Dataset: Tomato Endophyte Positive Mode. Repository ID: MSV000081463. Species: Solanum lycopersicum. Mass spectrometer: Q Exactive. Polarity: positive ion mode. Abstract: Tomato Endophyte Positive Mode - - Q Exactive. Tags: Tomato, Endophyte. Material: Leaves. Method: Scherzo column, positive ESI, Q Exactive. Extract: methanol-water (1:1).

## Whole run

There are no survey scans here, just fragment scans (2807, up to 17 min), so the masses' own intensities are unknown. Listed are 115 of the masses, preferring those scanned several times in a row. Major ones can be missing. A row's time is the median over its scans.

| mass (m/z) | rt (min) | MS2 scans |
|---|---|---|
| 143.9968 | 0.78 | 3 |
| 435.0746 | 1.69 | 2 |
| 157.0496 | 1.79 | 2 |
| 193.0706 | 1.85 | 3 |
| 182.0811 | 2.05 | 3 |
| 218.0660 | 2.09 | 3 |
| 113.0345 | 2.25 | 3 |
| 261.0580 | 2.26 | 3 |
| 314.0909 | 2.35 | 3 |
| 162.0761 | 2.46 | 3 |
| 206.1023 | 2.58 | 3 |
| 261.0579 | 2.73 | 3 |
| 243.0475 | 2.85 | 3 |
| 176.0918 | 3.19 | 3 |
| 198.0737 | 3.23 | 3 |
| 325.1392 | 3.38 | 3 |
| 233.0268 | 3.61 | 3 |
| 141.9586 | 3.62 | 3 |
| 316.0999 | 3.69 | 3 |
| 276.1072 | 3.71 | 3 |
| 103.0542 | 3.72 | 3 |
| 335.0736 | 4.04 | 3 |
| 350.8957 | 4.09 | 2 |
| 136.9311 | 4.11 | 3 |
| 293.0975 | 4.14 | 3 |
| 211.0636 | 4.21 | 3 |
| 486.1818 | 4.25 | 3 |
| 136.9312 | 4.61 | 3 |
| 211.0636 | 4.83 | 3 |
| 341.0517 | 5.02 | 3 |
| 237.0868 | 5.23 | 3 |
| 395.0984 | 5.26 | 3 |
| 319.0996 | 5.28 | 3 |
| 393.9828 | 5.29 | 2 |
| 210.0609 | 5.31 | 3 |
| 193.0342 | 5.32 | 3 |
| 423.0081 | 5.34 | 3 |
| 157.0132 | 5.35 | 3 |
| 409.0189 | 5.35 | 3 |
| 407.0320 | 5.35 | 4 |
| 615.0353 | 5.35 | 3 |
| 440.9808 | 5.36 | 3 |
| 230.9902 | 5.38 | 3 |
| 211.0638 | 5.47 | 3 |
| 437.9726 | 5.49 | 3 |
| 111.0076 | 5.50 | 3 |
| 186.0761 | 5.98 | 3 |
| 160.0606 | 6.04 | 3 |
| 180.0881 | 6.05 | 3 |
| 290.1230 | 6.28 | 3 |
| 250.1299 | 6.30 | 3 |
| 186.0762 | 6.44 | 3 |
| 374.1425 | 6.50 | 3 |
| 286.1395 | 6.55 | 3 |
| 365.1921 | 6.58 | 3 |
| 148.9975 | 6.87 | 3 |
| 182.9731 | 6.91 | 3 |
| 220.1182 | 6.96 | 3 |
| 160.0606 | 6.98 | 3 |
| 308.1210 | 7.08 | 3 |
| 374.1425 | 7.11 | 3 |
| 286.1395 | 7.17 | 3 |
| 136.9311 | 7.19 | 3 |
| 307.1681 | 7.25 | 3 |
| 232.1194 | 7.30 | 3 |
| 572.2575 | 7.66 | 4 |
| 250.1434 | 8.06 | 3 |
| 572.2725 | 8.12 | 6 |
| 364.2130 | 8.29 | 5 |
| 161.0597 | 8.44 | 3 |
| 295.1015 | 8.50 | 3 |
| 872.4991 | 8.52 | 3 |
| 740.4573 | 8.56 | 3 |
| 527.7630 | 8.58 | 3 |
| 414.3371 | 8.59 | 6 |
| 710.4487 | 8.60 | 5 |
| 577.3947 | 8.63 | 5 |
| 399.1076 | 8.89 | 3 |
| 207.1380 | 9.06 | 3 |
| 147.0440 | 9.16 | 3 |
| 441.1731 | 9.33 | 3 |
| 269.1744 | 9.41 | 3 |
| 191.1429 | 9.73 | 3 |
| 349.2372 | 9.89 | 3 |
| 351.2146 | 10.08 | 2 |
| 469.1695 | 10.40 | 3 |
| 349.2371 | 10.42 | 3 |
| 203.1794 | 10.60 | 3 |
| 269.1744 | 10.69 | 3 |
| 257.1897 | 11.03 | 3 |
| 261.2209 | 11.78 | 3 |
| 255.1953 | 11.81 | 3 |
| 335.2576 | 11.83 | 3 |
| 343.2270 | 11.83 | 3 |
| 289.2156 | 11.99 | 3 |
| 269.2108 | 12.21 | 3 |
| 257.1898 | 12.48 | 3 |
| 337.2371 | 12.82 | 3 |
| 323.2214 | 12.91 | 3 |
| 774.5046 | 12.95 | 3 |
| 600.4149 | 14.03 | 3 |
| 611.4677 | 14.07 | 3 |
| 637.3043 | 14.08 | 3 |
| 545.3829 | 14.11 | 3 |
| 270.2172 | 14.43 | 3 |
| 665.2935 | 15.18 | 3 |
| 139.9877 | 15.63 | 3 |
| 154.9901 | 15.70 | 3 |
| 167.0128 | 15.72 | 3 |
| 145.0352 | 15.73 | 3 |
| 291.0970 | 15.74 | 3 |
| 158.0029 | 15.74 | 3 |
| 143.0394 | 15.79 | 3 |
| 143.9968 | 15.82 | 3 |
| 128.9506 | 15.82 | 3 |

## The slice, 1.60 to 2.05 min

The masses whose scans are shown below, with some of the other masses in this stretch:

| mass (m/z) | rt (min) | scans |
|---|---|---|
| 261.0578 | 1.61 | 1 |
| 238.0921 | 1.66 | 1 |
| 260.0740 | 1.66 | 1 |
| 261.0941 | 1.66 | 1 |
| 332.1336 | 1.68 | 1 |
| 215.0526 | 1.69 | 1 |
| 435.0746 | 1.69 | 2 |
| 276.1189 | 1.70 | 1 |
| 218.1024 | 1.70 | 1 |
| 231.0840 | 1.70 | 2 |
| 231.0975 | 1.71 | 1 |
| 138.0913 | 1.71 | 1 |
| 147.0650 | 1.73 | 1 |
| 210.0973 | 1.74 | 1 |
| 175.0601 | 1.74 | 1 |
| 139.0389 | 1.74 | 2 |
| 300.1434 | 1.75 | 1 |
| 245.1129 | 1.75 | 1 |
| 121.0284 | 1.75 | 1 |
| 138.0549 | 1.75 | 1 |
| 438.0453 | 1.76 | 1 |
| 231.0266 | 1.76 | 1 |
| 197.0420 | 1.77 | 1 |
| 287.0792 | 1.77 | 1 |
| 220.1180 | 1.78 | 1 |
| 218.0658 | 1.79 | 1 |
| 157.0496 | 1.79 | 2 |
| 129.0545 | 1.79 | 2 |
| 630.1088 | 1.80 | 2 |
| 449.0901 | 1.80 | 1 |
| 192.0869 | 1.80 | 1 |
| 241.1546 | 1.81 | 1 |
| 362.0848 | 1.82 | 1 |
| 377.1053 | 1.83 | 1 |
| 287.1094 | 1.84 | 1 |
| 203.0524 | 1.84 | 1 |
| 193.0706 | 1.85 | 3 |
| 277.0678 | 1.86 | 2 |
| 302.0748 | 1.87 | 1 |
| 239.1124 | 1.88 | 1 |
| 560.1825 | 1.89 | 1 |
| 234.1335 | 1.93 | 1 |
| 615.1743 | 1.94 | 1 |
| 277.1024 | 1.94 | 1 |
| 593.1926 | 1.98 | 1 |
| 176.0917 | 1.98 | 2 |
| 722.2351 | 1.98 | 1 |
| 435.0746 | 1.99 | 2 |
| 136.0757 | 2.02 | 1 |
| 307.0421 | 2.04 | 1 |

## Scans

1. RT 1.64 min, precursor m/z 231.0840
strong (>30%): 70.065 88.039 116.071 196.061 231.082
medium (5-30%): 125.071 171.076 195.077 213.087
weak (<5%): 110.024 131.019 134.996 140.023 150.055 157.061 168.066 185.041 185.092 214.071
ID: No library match. No formula scored well. Low-mass fragments fit 171.076 C7H11N2O3+, 125.071 C6H9N2O+, 88.039 C3H6NO2+, 70.065 C4H8N+.

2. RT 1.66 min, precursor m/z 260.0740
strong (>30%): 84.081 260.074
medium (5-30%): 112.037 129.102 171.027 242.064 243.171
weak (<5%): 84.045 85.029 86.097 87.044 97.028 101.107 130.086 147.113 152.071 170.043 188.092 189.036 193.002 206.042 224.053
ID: C8H15NNaO7+; most likely C8H15NO7 as [M+Na]+. No structure assigned.
Structure candidates for C8H15NO7 [M+Na]+, most likely first: CC(NC(=O)C(O)C(O)C(O)CO)C(=O)O (in silico), p=0.17; none of these, p=0.83

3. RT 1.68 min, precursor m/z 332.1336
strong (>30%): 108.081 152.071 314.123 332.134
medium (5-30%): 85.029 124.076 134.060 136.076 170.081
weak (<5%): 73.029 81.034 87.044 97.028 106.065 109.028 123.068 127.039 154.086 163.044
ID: Fragment formulas: 314.123 C14H20NO7+, 152.071 C8H10NO2+, 108.081 C7H10N+. Tentatively Pyridoxine + O-Hex, Cc1ncc(COC2OC(CO)C(O)C(O)C2O)c(CO)c1O or a related isomer (C14H21NO8, [M+H]+). Class: Pyridines and derivatives.
Structure candidates for C14H21NO8 [M+H]+, most likely first: Pyridoxine + O-Hex, Cc1ncc(COC2OC(CO)C(O)C(O)C2O)c(CO)c1O, p=0.24; Cc1ncc(COCC2OC(O)C(O)C(O)C2O)c(CO)c1O, p=0.06; Cc1ncc(COC2(CO)OC(CO)C(O)C2O)c(CO)c1O, p=0.04; none of these, p=0.66

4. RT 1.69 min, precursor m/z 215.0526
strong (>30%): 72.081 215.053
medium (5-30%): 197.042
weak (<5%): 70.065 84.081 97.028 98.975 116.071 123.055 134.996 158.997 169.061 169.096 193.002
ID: C7H12NaO6+; most likely C7H12O6 as [M+Na]+. No structure assigned.

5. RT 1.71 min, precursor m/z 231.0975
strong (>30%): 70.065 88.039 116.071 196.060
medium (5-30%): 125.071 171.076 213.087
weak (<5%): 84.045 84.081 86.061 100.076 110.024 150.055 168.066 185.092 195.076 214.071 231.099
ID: Fragment formulas: 196.060 C9H10NO4+, 116.071 C5H10NO2+, 88.039 C3H6NO2+, 70.065 C4H8N+. [M+H]+ of C9H14N2O5; probably Aspartyl-proline, NC(CC(=O)O)C(=O)N1CCCC1C(=O)O or a near isomer.

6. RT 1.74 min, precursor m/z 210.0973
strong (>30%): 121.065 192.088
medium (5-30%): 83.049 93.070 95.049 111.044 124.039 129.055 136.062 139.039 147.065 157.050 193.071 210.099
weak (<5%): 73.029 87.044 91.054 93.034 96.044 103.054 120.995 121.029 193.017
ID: Elutes with scan 4, and together they fit one molecule, C7H12O6, as [M+Na]+ there and [M+NH4]+ here. So this ion is probably C7H16NO6+.

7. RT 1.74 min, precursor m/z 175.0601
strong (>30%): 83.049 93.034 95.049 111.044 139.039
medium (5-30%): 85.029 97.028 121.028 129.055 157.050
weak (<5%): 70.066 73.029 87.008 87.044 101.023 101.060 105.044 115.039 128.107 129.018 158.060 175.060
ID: Peaks explained: 111.044 C6H7O2+, 83.049 C5H7O+. C7H11O5+; most likely C7H10O5 as [M+H]+. No structure assigned.

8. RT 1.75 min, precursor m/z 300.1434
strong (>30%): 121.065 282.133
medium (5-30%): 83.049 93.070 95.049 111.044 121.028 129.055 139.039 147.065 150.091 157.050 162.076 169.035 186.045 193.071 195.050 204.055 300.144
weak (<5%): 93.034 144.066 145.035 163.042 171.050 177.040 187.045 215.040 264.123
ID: Peaks explained: 282.133 C14H20NO5+, 121.065 C8H9O+, 95.049 C6H7O+. C14H22NO6+; most likely C14H21NO6 as [M+H]+. No structure assigned.

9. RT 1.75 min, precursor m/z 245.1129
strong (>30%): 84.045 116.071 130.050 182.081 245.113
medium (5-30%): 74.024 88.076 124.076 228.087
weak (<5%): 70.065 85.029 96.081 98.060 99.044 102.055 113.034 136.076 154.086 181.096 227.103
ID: Fragment formulas: 182.081 C9H12NO3+, 130.050 C5H8NO3+, 116.071 C5H10NO2+, 88.076 C4H10NO+, 84.045 C4H6NO+, 74.024 C2H4NO2+. C10H17N2O5+; most likely C10H16N2O5 as [M+H]+. No structure assigned.

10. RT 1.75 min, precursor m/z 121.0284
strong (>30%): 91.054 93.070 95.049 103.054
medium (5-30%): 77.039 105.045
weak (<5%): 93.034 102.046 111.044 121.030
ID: Ion formula C7H5O2+; adduct and structure open. Some main peaks are unassigned, so the spectrum may be mixed.

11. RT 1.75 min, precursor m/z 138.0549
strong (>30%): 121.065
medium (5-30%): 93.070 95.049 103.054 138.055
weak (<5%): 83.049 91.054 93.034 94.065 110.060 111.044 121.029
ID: Ion formula C7H8NO2+; adduct and structure open. Some main peaks are unassigned, so the spectrum may be mixed.

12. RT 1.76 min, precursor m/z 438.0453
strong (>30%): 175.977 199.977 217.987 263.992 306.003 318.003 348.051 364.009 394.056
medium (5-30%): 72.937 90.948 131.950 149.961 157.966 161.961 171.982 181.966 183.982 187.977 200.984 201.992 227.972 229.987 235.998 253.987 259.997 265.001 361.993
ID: Probably not a sample metabolite as such: iron adduct ion, FeC14H22O12+.

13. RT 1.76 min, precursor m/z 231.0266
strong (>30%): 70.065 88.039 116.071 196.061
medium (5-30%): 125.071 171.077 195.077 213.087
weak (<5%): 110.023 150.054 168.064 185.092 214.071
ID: Elutes with scan 4, and together they fit one molecule, C7H12O6, as [M+Na]+ there and [M+K]+ here. Going by this scan only: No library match. No formula scored well. Low-mass fragments fit 88.039 C3H6NO2+, 70.065 C4H8N+.

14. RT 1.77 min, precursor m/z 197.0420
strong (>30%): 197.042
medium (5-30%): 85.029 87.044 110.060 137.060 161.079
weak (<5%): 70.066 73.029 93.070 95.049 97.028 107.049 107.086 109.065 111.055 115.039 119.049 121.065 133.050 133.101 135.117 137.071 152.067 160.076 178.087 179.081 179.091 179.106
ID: Comes out with scan 7, and the two masses fit one molecule, C7H10O5, as [M+H]+ there and [M+Na]+ here. Going by this scan only: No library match. No formula scored well. Low-mass fragments fit 115.039 C5H7O3+, 97.028 C5H5O2+, 87.044 C4H7O2+, 85.029 C4H5O2+, 73.029 C3H5O2+.

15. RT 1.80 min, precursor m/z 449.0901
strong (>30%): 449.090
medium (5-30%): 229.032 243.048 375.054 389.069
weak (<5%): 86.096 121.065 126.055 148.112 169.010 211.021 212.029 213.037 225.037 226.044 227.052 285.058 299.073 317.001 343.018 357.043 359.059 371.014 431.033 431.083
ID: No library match. No formula scored well. Neutral losses: C2H4O2 to 389.069. Low-mass fragments fit 148.112 C10H14N+, 121.065 C8H9O+, 86.096 C5H12N+.

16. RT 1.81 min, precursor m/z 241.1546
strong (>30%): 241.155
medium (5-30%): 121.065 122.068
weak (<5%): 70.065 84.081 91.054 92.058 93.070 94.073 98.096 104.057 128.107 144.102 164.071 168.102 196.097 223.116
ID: Fragments: 121.065 C8H9O+, 84.081 C5H10N+. Ion formula C12H21N2O3+; adduct and structure open.

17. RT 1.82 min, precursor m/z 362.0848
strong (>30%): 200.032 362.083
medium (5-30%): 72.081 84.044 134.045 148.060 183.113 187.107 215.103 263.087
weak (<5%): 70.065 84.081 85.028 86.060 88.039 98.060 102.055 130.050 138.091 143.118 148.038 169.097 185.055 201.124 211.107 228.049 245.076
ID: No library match. No formula scored well. Neutral losses: C6H10O5 to 200.032. Low-mass fragments fit 84.044 C4H6NO+, 72.081 C4H10N+.

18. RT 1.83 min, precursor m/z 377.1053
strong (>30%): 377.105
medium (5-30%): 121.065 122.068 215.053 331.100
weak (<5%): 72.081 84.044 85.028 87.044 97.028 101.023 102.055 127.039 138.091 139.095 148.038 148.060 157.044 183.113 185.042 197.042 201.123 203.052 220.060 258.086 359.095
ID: C13H22NaO11+; most likely C13H22O11 as [M+Na]+. No structure assigned. This scan alone may not settle the call.

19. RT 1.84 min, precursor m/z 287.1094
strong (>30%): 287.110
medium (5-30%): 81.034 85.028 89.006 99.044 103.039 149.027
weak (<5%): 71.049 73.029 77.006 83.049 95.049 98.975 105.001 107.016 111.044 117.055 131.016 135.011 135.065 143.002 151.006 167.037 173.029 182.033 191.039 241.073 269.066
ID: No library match. No formula scored well. Low-mass fragments fit 103.039 C4H7O3+, 99.044 C5H7O2+, 85.028 C4H5O2+, 81.034 C5H5O+, 71.049 C4H7O+.

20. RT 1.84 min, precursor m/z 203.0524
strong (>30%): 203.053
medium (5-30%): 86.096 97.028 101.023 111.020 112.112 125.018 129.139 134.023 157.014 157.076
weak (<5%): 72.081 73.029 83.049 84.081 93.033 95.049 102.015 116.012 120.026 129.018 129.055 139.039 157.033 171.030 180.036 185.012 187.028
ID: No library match. No formula scored well. Low-mass fragments fit 157.076 C10H9N2+, 157.014 C6H5O5+, 129.018 C5H5O4+, 93.033 C6H5O+, 73.029 C3H5O2+.

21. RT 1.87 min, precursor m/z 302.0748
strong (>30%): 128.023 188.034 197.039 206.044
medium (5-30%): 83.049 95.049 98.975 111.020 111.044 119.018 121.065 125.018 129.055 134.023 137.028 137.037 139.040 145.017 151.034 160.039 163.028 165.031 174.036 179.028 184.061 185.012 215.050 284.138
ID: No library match. No formula scored well. Low-mass fragments fit 129.055 C6H9O3+, 121.065 C8H9O+, 111.044 C6H7O2+, 95.049 C6H7O+, 83.049 C5H7O+.

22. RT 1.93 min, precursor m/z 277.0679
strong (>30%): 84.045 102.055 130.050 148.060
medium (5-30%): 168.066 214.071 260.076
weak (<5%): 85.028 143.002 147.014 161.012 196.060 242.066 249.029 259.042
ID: Ion formula C9H18KO7+; adduct and structure open. This ion alone may not settle the call. Some main peaks are unassigned, so the spectrum may be mixed.

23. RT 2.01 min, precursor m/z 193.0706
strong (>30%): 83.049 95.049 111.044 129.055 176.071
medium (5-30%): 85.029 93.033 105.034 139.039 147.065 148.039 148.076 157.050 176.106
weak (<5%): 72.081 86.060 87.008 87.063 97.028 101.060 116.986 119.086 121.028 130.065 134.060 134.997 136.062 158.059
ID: Fragment formulas: 129.055 C6H9O3+, 111.044 C6H7O2+, 95.049 C6H7O+. [M+H]+ of C7H12O6; best candidate, uncertain: Quinic acid, O=C(O)C1(O)CC(O)C(O)C(O)C1.
Structure candidates for C7H12O6 [M+H]+, most likely first: Quinic acid, O=C(O)C1(O)CC(O)C(O)C(O)C1, p=0.51; 1,2,4,5-tetrahydroxycyclohexane-1-carboxylic acid, O=C(O)C1(O)CC(O)C(O)CC1O, p=0.03; none of these, p=0.46

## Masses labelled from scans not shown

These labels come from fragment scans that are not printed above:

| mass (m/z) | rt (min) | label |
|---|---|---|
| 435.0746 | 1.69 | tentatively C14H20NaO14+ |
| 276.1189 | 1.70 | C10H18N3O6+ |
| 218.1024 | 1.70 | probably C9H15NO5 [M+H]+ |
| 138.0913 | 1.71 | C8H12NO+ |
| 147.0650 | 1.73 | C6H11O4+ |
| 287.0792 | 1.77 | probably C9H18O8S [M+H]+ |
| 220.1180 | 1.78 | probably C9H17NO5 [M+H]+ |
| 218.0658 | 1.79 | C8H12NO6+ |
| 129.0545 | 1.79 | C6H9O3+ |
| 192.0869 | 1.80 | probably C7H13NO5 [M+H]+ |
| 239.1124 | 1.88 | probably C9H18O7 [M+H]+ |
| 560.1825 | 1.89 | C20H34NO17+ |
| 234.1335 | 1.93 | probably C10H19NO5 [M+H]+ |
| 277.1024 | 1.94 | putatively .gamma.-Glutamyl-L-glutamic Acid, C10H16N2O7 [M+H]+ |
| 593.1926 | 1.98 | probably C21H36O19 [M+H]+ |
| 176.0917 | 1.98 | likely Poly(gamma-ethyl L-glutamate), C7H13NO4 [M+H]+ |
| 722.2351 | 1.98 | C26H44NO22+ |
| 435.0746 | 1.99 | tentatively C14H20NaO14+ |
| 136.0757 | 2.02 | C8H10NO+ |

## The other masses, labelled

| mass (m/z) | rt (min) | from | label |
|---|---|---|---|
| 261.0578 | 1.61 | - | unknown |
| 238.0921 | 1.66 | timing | probably [M+H]+ of the molecule that gives 260.0740 (C8H15NO7) |
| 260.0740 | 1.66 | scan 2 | probably C8H15NO7 [M+Na]+ |
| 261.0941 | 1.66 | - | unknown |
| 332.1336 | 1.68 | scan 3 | tentatively Pyridoxine + O-Hex or an isomer, C14H21NO8 [M+H]+ |
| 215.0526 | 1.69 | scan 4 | probably C7H12O6 [M+Na]+ |
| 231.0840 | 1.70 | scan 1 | unknown |
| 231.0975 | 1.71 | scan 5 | likely Aspartyl-proline or an isomer, C9H14N2O5 [M+H]+ |
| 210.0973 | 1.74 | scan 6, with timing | probably [M+NH4]+ of the molecule that gives 215.0526 (C7H12O6) |
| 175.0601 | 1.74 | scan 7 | probably C7H10O5 [M+H]+ |
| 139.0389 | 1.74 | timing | probably [M+H-2H2O]+ of the molecule that gives 175.0601 (C7H10O5) |
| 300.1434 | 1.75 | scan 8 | probably C14H21NO6 [M+H]+ |
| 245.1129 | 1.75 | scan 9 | probably C10H16N2O5 [M+H]+ |
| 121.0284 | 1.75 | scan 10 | probably C7H5O2+ (the spectrum may be mixed) |
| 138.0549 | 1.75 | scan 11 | probably C7H8NO2+ (the spectrum may be mixed) |
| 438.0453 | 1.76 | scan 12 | probably an iron adduct ion |
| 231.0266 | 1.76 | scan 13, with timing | probably [M+K]+ of the molecule that gives 215.0526 (C7H12O6) |
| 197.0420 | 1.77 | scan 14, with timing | probably [M+Na]+ of the molecule that gives 175.0601 (C7H10O5) |
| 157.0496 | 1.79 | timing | probably [M+H-2H2O]+ of the molecule that gives 193.0706 (tentatively Quinic acid) |
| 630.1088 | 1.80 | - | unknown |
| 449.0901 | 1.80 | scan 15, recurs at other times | unknown (perhaps background, or a peak's tail) |
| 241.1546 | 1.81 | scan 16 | C12H21N2O3+ |
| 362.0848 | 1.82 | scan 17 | unknown |
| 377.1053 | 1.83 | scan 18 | probably C13H22O11 [M+Na]+ |
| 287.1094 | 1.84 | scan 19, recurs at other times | unknown (perhaps background, or a peak's tail) |
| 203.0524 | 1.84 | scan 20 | unknown |
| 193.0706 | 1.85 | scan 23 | tentatively Quinic acid, C7H12O6 [M+H]+ |
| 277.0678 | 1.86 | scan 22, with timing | probably [M+K]+ of the molecule that gives 239.1124 (C9H18O7) |
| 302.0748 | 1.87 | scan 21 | unknown |
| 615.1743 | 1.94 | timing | probably [M+Na]+ of the molecule that gives 593.1926 (C21H36O19) |
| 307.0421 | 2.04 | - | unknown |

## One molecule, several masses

- At 1.66 min, 2 masses probably come from one molecule, C8H15NO7: 260.0740 [M+Na]+ and 238.0921 [M+H]+.
- At 1.69 min, 3 masses probably come from one molecule, C7H12O6: 215.0526 [M+Na]+, 210.0973 [M+NH4]+ and 231.0266 [M+K]+.
- At 1.74 min, 3 masses probably come from one molecule, C7H10O5: 175.0601 [M+H]+, 197.0420 [M+Na]+ and 139.0389 [M+H-2H2O]+.
- At 1.85 min, 2 masses probably come from one molecule, tentatively Quinic acid (C7H12O6): 193.0706 [M+H]+ and 157.0496 [M+H-2H2O]+.
- At 1.88 min, 2 masses probably come from one molecule, C9H18O7: 239.1124 [M+H]+ and 277.0678 [M+K]+.
- At 1.98 min, 2 masses probably come from one molecule, C21H36O19: 593.1926 [M+H]+ and 615.1743 [M+Na]+.